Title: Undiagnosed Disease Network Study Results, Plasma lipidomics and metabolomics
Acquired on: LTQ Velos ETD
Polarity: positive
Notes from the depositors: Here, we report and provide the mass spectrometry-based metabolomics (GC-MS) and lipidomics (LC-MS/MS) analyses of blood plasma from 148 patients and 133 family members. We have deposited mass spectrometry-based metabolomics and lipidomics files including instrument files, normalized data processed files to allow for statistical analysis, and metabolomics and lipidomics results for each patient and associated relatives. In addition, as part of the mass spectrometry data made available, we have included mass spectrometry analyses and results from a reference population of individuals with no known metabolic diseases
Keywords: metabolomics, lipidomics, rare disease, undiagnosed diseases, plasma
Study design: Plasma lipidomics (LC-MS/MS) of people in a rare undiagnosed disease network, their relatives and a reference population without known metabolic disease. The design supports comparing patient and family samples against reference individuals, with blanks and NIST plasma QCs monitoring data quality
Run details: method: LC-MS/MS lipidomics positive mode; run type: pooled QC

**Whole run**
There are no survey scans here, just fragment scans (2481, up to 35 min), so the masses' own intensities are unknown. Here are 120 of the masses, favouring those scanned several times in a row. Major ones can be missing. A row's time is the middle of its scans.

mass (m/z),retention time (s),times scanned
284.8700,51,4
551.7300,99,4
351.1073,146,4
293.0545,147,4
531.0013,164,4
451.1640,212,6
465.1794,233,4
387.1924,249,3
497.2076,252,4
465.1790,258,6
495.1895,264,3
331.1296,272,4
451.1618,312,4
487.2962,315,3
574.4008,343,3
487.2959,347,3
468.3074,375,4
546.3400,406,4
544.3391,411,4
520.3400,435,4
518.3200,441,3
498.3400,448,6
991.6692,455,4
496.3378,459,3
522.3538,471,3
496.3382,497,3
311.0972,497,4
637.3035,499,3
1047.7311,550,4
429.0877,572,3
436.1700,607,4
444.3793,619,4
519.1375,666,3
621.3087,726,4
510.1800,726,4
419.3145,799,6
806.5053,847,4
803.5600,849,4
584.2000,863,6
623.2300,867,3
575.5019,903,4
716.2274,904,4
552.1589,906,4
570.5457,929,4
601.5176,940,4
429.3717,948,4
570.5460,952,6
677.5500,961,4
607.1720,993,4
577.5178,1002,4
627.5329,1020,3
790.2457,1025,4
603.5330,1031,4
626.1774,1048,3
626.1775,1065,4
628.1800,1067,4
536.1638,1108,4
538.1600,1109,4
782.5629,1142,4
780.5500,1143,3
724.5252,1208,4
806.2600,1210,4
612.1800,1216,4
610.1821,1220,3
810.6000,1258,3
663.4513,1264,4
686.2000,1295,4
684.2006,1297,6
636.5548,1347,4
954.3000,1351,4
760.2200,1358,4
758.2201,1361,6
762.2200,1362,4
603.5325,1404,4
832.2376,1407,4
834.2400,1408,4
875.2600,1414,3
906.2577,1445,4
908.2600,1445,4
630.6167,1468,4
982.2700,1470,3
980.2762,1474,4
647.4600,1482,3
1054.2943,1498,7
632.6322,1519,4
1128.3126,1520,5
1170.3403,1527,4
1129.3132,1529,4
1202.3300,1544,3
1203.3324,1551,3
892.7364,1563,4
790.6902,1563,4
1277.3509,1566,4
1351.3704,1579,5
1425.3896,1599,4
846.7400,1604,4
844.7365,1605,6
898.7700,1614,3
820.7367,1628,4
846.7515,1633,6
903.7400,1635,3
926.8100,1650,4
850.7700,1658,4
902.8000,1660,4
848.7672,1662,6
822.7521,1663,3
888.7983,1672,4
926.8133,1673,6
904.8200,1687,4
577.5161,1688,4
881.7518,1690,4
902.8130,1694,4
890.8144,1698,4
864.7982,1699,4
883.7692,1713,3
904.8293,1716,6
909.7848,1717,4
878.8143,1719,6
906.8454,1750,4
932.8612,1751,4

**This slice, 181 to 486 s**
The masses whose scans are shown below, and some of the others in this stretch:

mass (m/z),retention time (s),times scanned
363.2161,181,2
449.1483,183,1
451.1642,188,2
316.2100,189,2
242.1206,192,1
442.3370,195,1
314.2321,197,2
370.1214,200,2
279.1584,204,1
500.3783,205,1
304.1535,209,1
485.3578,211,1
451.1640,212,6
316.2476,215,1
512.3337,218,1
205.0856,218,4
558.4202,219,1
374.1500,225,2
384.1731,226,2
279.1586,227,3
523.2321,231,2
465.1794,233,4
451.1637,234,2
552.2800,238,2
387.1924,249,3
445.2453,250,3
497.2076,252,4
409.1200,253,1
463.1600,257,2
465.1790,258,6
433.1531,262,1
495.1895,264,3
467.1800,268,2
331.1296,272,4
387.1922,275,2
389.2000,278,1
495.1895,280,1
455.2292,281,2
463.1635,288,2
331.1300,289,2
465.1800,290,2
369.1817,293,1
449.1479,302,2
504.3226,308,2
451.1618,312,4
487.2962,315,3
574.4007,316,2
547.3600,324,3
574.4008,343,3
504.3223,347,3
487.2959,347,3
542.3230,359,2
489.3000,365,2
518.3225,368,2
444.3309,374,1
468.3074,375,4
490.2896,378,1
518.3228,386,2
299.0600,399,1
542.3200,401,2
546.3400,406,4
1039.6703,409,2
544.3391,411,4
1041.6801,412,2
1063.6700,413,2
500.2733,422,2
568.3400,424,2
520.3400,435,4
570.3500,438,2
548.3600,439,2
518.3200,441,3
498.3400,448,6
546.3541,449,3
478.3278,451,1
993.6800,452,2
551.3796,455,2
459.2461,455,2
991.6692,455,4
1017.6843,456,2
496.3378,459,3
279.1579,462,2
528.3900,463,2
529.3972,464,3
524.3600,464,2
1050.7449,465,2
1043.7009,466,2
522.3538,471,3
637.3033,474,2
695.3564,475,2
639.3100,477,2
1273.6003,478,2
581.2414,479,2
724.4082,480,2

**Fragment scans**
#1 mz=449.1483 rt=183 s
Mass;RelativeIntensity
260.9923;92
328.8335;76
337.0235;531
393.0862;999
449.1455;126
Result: Losses from the precursor: C4H8 to 393.0862. Tentative formulas, best first: C20H25N4O6S+ 0.09.

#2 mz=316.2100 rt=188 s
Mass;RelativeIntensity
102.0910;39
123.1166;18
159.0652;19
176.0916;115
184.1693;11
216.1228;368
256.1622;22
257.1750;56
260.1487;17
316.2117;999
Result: Likely formula C16H29NO5 ([M+H]+, ion C16H30NO5+). (p = 0.77).
Structure candidates for C16H29NO5 [M+H]+, most likely first:
- 0.37 COC(=O)CCC(=O)OCCN1C(C)(C)CC(O)CC1(C)C
- 0.17 C=C(CC(=O)OC)OOCCN1C(C)(C)CC(O)CC1(C)C
- 0.46 other
Peak formulas, by exact mass:
- m/z 316.2117 C16H30NO5+ precursor
- m/z 260.1487 C12H22NO5+
- m/z 257.1750 C14H25O4+
- m/z 216.1228 C10H18NO4+
- m/z 176.0916 C7H14NO4+
- m/z 159.0652 C7H11O4+
- m/z 123.1166 C9H15+
- m/z 102.0910 C5H12NO+

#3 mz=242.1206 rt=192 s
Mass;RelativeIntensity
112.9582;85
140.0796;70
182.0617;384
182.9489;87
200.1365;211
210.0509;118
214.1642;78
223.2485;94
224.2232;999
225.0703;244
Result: Ion formula probably C12H20NO2S+. A better scan would help confirm this. Much of the strong signal is not assigned to this ion.

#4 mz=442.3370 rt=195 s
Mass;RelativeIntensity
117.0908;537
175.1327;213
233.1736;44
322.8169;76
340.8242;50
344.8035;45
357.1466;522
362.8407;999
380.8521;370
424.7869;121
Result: Ion formula probably C21H48NO8+. Much of the strong signal is not assigned to this ion.

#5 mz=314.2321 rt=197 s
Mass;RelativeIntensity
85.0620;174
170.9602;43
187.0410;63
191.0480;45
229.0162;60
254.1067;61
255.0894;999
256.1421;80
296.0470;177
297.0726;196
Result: Ion formula C17H32NO4+; adduct and structure open. A better scan would help confirm this. Much of the strong signal is not assigned to this ion.

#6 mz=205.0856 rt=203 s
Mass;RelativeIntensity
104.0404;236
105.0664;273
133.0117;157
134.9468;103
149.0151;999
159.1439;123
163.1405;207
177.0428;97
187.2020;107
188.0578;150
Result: Ion formula probably C12H13O3+. A better scan would help confirm this. Much of the strong signal is not assigned to this ion.

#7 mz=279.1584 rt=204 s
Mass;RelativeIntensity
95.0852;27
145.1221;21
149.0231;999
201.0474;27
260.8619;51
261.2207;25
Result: Likely formula C16H22O4 ([M+H]+, ion C16H23O4+). (p = 0.93). Class: Benzene and substituted derivatives. A better scan would help confirm this.
Peak formulas, by exact mass:
- m/z 149.0231 C8H5O3+

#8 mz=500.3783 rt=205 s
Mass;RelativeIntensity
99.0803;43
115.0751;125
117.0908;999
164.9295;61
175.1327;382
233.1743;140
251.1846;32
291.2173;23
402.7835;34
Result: [M+NH4]+ of C24H50O9, probably PPG (8), CC(O)COC(C)COC(C)COC(C)COC(C)COC(C)COC(C)COC(C)CO. (p = 0.76). Class: Organooxygen compounds.
Structure candidates for C24H50O9 [M+NH4]+, most likely first:
- 0.76 PPG (8), CC(O)COC(C)COC(C)COC(C)COC(C)COC(C)COC(C)COC(C)CO
- 0.05 OCCCOCCCOCCCOCCCOCCCOCCCOCCCOCCCO
- 0.04 CC(O)COC(C)COC(C)COC(C)COCC(C)OCC(C)OCC(C)OCC(C)O
- 0.15 other
Peak formulas, by exact mass:
- m/z 233.1743 C12H25O4+
- m/z 175.1327 C9H19O3+
- m/z 117.0908 C6H13O2+
- m/z 115.0751 C6H11O2+
- m/z 99.0803 C6H11O+

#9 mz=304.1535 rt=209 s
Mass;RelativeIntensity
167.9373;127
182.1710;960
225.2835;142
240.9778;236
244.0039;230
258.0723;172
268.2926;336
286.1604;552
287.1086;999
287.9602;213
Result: Ion formula C17H22NO4+; adduct and structure open. A better scan would help confirm this. Much of the strong signal is not assigned to this ion.

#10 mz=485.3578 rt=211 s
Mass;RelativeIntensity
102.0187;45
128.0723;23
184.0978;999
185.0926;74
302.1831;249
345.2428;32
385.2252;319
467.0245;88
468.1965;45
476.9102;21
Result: Ion formula probably C26H49N2O6+. A better scan would help confirm this.

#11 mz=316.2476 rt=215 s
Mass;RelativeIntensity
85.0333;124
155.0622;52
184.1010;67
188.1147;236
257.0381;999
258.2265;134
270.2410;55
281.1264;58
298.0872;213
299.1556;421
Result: Ion formula probably C17H34NO4+. Much of the strong signal is not assigned to this ion.

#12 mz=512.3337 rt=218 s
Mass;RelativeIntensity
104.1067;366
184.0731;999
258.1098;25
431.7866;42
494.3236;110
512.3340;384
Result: A weak lead: LPC 16:0;O, C24H50NO8P, [M+H]+. (p = 0.99).
Peak formulas, by exact mass:
- m/z 512.3340 C24H51NO8P+ precursor
- m/z 494.3236 C24H49NO7P+
- m/z 184.0731 C5H15NO4P+
- m/z 104.1067 C5H14NO+

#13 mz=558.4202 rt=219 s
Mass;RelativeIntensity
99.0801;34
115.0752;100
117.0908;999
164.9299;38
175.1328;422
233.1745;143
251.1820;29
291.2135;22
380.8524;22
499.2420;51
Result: Tentatively PPG (9), CC(O)COC(C)COC(C)COC(C)COC(C)COC(C)COC(C)COC(C)COC(C)CO (C27H56O10, [M+NH4]+). (p = 0.66). Class: Organooxygen compounds.
Structure candidates for C27H56O10 [M+NH4]+, most likely first:
- 0.66 PPG (9), CC(O)COC(C)COC(C)COC(C)COC(C)COC(C)COC(C)COC(C)COC(C)CO
- 0.34 other
Peak formulas, by exact mass:
- m/z 233.1745 C12H25O4+
- m/z 175.1328 C9H19O3+
- m/z 117.0908 C6H13O2+
- m/z 115.0752 C6H11O2+

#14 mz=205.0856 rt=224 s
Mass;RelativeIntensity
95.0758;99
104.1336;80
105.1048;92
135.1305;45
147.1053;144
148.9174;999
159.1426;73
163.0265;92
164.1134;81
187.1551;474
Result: Ion formula C12H13O3+; adduct and structure open. A better scan would help confirm this. Much of the strong signal is not assigned to this ion.

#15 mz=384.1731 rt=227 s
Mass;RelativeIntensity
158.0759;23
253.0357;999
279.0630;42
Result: Ion formula probably C21H26N3O2S+. A better scan would help confirm this. Much of the strong signal is not assigned to this ion.

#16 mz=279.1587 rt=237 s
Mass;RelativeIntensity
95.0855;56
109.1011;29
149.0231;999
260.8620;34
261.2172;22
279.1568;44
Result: Tentatively Dibutyl phthalate, CCCCOC(=O)c1ccccc1C(=O)OCCCC or a related isomer (C16H22O4, [M+H]+). (p = 0.51). Class: Benzene and substituted derivatives.
Peak formulas, by exact mass:
- m/z 279.1568 C16H23O4+ precursor
- m/z 149.0231 C8H5O3+
- m/z 95.0855 C7H11+

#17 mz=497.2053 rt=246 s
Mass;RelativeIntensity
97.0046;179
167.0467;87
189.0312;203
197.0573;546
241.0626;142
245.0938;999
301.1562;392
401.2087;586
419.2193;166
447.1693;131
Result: Ion formula probably C21H39O9P2+. (p = 0.51).
Peak formulas, by exact mass:
- m/z 447.1693 C20H33O7P2+
- m/z 401.2087 C20H34O6P+
- m/z 301.1562 C15H26O4P+
- m/z 245.0938 C11H18O4P+
- m/z 241.0626 C11H14O4P+
- m/z 197.0573 C6H14O5P+
- m/z 189.0312 C7H10O4P+
- m/z 167.0467 C5H12O4P+
- m/z 97.0046 CH6O3P+

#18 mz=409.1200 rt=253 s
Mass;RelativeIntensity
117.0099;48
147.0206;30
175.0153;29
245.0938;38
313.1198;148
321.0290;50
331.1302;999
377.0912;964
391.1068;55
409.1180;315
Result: Likely metal adduct ion. (p = 0.80)

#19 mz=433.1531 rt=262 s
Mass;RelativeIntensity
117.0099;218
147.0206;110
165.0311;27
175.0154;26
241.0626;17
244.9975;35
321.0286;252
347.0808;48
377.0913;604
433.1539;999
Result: Ion formula probably C19H31O7P2+. (p = 0.54).
Structure candidates for C19H30O7P2 [M+H]+, most likely first:
- 0.16 CC(C)(C)c1ccc(OP2(=O)OCC3(COP(=O)(O)C3)CO2)c(C(C)(C)C)c1 (in silico)
- 0.84 other
Peak formulas, by exact mass:
- m/z 433.1539 C19H31O7P2+ precursor
- m/z 377.0913 C15H23O7P2+
- m/z 347.0808 C14H21O6P2+
- m/z 321.0286 C11H15O7P2+
- m/z 244.9975 C5H11O7P2+
- m/z 175.0154 C6H8O4P+
- m/z 165.0311 C5H10O4P+
- m/z 147.0206 C5H8O3P+

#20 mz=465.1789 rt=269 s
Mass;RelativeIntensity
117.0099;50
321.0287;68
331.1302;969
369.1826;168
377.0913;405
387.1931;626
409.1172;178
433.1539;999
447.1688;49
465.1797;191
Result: Losses from the precursor: CH4O to 433.1539, C4H8 to 409.1172. Tentative formulas, best first: C20H35O8P2+ 0.65. If right, neutral C20H34O8P2, [M+H]+. Assuming C20H35O8P2+: peaks explained: 447.1688 C20H33O7P2+, 433.1539 C19H31O7P2+, 409.1172 C16H27O8P2+, 377.0913 C15H23O7P2+, 369.1826 C19H30O5P+, 321.0287 C11H15O7P2+.

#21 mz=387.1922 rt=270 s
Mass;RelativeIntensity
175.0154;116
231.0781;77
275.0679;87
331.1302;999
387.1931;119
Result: Losses from the precursor: C4H8 to 331.1302. Tentative formulas, best first: C19H32O6P+ 0.55; C24H28NaO3+ 0.08. If right, neutral C19H31O6P, [M+H]+. Assuming C19H32O6P+: assigned product ions: 331.1302 C15H24O6P+, 275.0679 C11H16O6P+, 231.0781 C10H16O4P+, 175.0154 C6H8O4P+.

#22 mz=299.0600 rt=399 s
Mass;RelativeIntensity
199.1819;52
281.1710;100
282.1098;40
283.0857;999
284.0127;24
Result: Ion formula probably C12H16N2O3PS+. Much of the strong signal is not assigned to this ion.

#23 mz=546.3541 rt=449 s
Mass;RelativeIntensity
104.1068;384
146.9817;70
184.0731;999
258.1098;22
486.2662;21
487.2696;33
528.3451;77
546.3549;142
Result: Likely the lipid LPC 20:3 (C28H52NO7P, [M+H]+). (p = 0.71).
Peak formulas, by exact mass:
- m/z 546.3549 C28H53NO7P+ precursor
- m/z 528.3451 C28H51NO6P+
- m/z 184.0731 C5H15NO4P+
- m/z 104.1068 C5H14NO+

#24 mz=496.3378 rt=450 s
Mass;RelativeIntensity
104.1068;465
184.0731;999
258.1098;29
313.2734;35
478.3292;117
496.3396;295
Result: Level 3: LPC 16:0 | C24H50NO7P | [M+H]+.
Peak formulas, by exact mass:
- m/z 496.3396 C24H51NO7P+ precursor
- m/z 478.3292 C24H49NO6P+
- m/z 184.0731 C5H15NO4P+
- m/z 104.1068 C5H14NO+

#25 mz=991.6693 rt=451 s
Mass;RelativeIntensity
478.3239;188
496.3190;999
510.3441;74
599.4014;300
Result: Appears at about the same time as scan 24, and together they fit one molecule, C24H50NO7P, as [M+H]+ there and [2M+H]+ here. The ion is then C48H101N2O14P2+.

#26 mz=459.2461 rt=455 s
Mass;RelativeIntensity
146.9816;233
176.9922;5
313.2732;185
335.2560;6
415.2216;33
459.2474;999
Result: Tentatively C=COP(=O)(O)OCC(O)COC(=O)CCCCCCCCCCCCCCC or a related isomer (C21H41O7P, [M+Na]+). (p = 0.51). Class: Glycerophospholipids.
Structure candidates for C21H41O7P [M+Na]+, most likely first:
- 0.25 C=COP(=O)(O)OCC(O)COC(=O)CCCCCCCCCCCCCCC
- 0.10 CCCCCCCCCCCCCCCC(=O)OCC(O)COP1(=O)OCCO1 (in silico)
- 0.65 other
Peak formulas, by exact mass:
- m/z 459.2474 C21H41NaO7P+ precursor
- m/z 415.2216 C19H37NaO6P+
- m/z 313.2732 C19H37O3+
- m/z 146.9816 C2H5NaO4P+

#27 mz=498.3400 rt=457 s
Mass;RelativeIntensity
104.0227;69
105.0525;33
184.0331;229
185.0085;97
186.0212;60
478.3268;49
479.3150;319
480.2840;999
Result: Ion formula probably C27H48NO7+. A better scan would help confirm this. Much of the strong signal is not assigned to this ion.

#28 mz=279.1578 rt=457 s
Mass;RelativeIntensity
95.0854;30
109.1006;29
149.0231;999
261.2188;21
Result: Tentatively Dibutyl phthalate, CCCCOC(=O)c1ccccc1C(=O)OCCCC or a related isomer (C16H22O4, [M+H]+). (p = 0.52). Class: Benzene and substituted derivatives.
Peak formulas, by exact mass:
- m/z 149.0231 C8H5O3+

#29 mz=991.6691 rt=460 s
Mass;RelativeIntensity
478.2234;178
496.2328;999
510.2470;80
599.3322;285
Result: Appears at about the same time as scan 24, and together they fit one molecule, C24H50NO7P, as [M+H]+ there and [2M+H]+ here. The ion is then C48H101N2O14P2+.

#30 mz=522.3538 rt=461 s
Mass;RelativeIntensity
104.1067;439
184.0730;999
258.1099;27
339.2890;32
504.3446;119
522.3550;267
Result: lysophosphatidylcholine; LPC 18:1; C26H52NO7P; [M+H]+. Double-bond position and branching are not determined.
Peak formulas, by exact mass:
- m/z 522.3550 C26H53NO7P+ precursor
- m/z 504.3446 C26H51NO6P+
- m/z 184.0730 C5H15NO4P+
- m/z 104.1067 C5H14NO+

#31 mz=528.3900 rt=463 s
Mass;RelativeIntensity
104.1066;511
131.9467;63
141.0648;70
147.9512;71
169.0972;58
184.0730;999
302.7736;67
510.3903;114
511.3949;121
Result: Fragments with one fitting formula: 169.0972 C8H13N2O2+, 104.1066 C5H14NO+.

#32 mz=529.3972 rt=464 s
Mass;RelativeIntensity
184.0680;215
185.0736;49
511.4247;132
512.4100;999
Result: Ion formula probably C32H53N2O4+. A better scan would help confirm this. Much of the strong signal is not assigned to this ion.

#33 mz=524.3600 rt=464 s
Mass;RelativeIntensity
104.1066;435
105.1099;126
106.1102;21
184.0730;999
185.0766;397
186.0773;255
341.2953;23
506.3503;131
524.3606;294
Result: Ion formula C26H53NO7P+; adduct and structure open. (p = 0.96) Class: Glycerophospholipids. What was isolated is the M+2 isotope of that ion.

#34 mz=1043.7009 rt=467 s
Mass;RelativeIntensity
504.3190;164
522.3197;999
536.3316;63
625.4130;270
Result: Appears at about the same time as scan 30, and together they fit one molecule, C26H52NO7P, as [M+H]+ there and [2M+H]+ here. So this ion is probably C52H105N2O14P2+.

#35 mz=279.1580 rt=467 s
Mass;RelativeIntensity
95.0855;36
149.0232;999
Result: Tentatively Dibutyl phthalate, CCCCOC(=O)c1ccccc1C(=O)OCCCC or a related isomer (C16H22O4, [M+H]+). (p = 0.52). Class: Benzene and substituted derivatives.
Peak formulas, by exact mass:
- m/z 149.0232 C8H5O3+

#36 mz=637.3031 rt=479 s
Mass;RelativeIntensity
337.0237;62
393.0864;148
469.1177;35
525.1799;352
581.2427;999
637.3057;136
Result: Ion formula probably C33H51O8P2+. Another ion of the same compound would help confirm this. (p = 0.69).
Peak formulas, by exact mass:
- m/z 637.3057 C33H51O8P2+ precursor
- m/z 581.2427 C29H43O8P2+
- m/z 525.1799 C25H35O8P2+
- m/z 393.0864 C15H23O8P2+
- m/z 337.0237 C11H15O8P2+

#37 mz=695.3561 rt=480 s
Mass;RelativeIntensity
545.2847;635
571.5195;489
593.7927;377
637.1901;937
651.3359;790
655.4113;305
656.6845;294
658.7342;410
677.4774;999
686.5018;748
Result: Ion formula probably C35H57N2O8P2+. Another ion of the same compound would help confirm this. Much of the strong signal is not assigned to this ion.

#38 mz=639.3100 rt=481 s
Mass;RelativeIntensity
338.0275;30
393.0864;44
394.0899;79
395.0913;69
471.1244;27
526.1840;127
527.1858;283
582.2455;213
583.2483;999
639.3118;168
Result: Losses from the precursor: C4H8 to 583.2483. Tentative formulas, best first: C31H47N2O12+ 0.19.

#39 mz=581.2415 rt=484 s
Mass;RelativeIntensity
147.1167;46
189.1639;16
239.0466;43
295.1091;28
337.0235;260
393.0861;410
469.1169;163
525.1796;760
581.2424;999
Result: Losses from the precursor: C4H8 to 525.1796. Fragments with one fitting formula: 147.1167 C11H15+. Tentative formulas, best first: C30H37N4O6S+ 0.08.

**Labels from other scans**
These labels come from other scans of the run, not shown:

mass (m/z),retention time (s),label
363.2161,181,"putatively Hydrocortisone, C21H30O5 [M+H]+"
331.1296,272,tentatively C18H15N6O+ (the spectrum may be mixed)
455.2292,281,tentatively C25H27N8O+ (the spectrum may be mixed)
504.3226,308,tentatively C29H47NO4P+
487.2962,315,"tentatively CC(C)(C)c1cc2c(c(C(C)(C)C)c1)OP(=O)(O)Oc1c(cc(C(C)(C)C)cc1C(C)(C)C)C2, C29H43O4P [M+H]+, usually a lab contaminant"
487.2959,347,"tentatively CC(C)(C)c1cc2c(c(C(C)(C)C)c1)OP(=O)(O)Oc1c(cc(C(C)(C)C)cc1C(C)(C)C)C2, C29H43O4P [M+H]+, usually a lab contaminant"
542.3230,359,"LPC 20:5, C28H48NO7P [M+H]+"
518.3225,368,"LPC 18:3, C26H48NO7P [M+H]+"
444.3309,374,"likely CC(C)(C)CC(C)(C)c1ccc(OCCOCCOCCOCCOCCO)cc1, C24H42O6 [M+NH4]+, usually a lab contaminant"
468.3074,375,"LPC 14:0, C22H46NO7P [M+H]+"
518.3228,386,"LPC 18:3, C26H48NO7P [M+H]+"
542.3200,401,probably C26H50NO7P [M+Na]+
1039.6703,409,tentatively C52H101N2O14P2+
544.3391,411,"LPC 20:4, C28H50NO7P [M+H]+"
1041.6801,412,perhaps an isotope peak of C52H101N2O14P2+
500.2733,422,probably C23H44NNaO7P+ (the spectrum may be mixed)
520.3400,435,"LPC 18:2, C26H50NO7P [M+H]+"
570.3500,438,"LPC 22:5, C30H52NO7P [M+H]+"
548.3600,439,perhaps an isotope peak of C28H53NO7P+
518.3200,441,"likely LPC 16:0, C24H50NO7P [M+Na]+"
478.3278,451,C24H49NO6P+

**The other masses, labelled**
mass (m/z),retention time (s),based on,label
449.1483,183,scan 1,not assigned
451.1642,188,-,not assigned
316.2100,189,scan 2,probably C16H29NO5 [M+H]+
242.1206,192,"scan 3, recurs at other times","tentatively C12H20NO2S+ (the spectrum may be mixed) (perhaps background, or a peak's tail)"
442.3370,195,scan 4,tentatively C21H48NO8+ (the spectrum may be mixed)
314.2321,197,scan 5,probably C17H32NO4+ (the spectrum may be mixed)
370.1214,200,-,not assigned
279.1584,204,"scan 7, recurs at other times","probably C16H22O4 [M+H]+ (perhaps background, or a peak's tail)"
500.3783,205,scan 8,"likely PPG (8), C24H50O9 [M+NH4]+, usually a lab contaminant"
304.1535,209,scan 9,probably C17H22NO4+ (the spectrum may be mixed)
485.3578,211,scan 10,tentatively C26H49N2O6+
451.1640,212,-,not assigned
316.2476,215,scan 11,tentatively C17H34NO4+ (the spectrum may be mixed)
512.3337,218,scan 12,"tentatively LPC 16:0;O, C24H50NO8P [M+H]+"
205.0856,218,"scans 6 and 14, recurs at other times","tentatively C12H13O3+ (the spectrum may be mixed) (perhaps background, or a peak's tail)"
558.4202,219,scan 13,"tentatively PPG (9), C27H56O10 [M+NH4]+, usually a lab contaminant"
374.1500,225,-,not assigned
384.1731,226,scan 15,tentatively C21H26N3O2S+ (the spectrum may be mixed)
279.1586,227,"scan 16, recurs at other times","tentatively Dibutyl phthalate or an isomer, C16H22O4 [M+H]+, usually a lab contaminant (perhaps background, or a peak's tail)"
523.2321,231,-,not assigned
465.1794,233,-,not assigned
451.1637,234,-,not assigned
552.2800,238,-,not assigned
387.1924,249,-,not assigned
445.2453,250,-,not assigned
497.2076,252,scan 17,tentatively C21H39O9P2+
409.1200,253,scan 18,probably a metal adduct ion
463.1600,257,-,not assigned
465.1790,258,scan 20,not assigned
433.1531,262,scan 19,tentatively C19H31O7P2+
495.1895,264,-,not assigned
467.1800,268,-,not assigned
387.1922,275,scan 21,not assigned
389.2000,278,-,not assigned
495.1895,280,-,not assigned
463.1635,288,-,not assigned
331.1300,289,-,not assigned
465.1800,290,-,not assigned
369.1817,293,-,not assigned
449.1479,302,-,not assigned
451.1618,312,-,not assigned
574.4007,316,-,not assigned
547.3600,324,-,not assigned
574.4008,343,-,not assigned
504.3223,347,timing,"probably [M+NH4]+ of the molecule that gives 487.2959 (C29H43O4P), usually a lab contaminant"
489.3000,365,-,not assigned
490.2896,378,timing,probably [M+Na]+ of the molecule that gives 468.3074 (LPC 14:0)
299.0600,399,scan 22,tentatively C12H16N2O3PS+ (the spectrum may be mixed)
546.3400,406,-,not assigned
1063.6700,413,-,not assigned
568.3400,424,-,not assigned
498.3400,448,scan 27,tentatively C27H48NO7+ (the spectrum may be mixed)
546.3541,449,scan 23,"likely LPC 20:3, C28H52NO7P [M+H]+"
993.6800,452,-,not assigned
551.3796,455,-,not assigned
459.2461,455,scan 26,"tentatively C=COP(=O)(O)OCC(O)COC(=O)CCCCCCCCCCCCCCC or an isomer, C21H41O7P [M+Na]+"
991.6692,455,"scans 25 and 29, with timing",probably [2M+H]+ of the molecule that gives 496.3378 (LPC 16:0)
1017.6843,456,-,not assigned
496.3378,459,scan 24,"LPC 16:0, C24H50NO7P [M+H]+"
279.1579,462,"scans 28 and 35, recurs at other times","tentatively Dibutyl phthalate or an isomer, C16H22O4 [M+H]+, usually a lab contaminant (perhaps background, or a peak's tail)"
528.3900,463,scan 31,not assigned
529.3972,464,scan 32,tentatively C32H53N2O4+ (the spectrum may be mixed)
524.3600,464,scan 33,perhaps an isotope peak of C26H53NO7P+
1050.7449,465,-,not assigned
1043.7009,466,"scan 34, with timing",probably [2M+H]+ of the molecule that gives 522.3538 (LPC 18:1)
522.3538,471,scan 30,"LPC 18:1, C26H52NO7P [M+H]+"
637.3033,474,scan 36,tentatively C33H51O8P2+
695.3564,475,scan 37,tentatively C35H57N2O8P2+ (the spectrum may be mixed)
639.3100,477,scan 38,not assigned
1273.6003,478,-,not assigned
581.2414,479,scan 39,not assigned
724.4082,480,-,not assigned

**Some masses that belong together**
- At 347 s, 2 masses probably come from one molecule, tentatively CC(C)(C)c1cc2c(c(C(C)(C)C)c1)OP(=O)(O)Oc1c(cc(C(C)(C)C)cc1C(C)(C)C)C2 (C29H43O4P), usually a lab contaminant: 487.2959 [M+H]+ and 504.3223 [M+NH4]+.
- At 375 s, 2 masses probably come from one molecule, LPC 14:0 (C22H46NO7P): 468.3074 [M+H]+ and 490.2896 [M+Na]+.
- At 459 s, 2 masses probably come from one molecule, LPC 16:0 (C24H50NO7P): 496.3378 [M+H]+ and 991.6692 [2M+H]+.
- At 471 s, 2 masses probably come from one molecule, LPC 18:1 (C26H52NO7P): 522.3538 [M+H]+ and 1043.7009 [2M+H]+.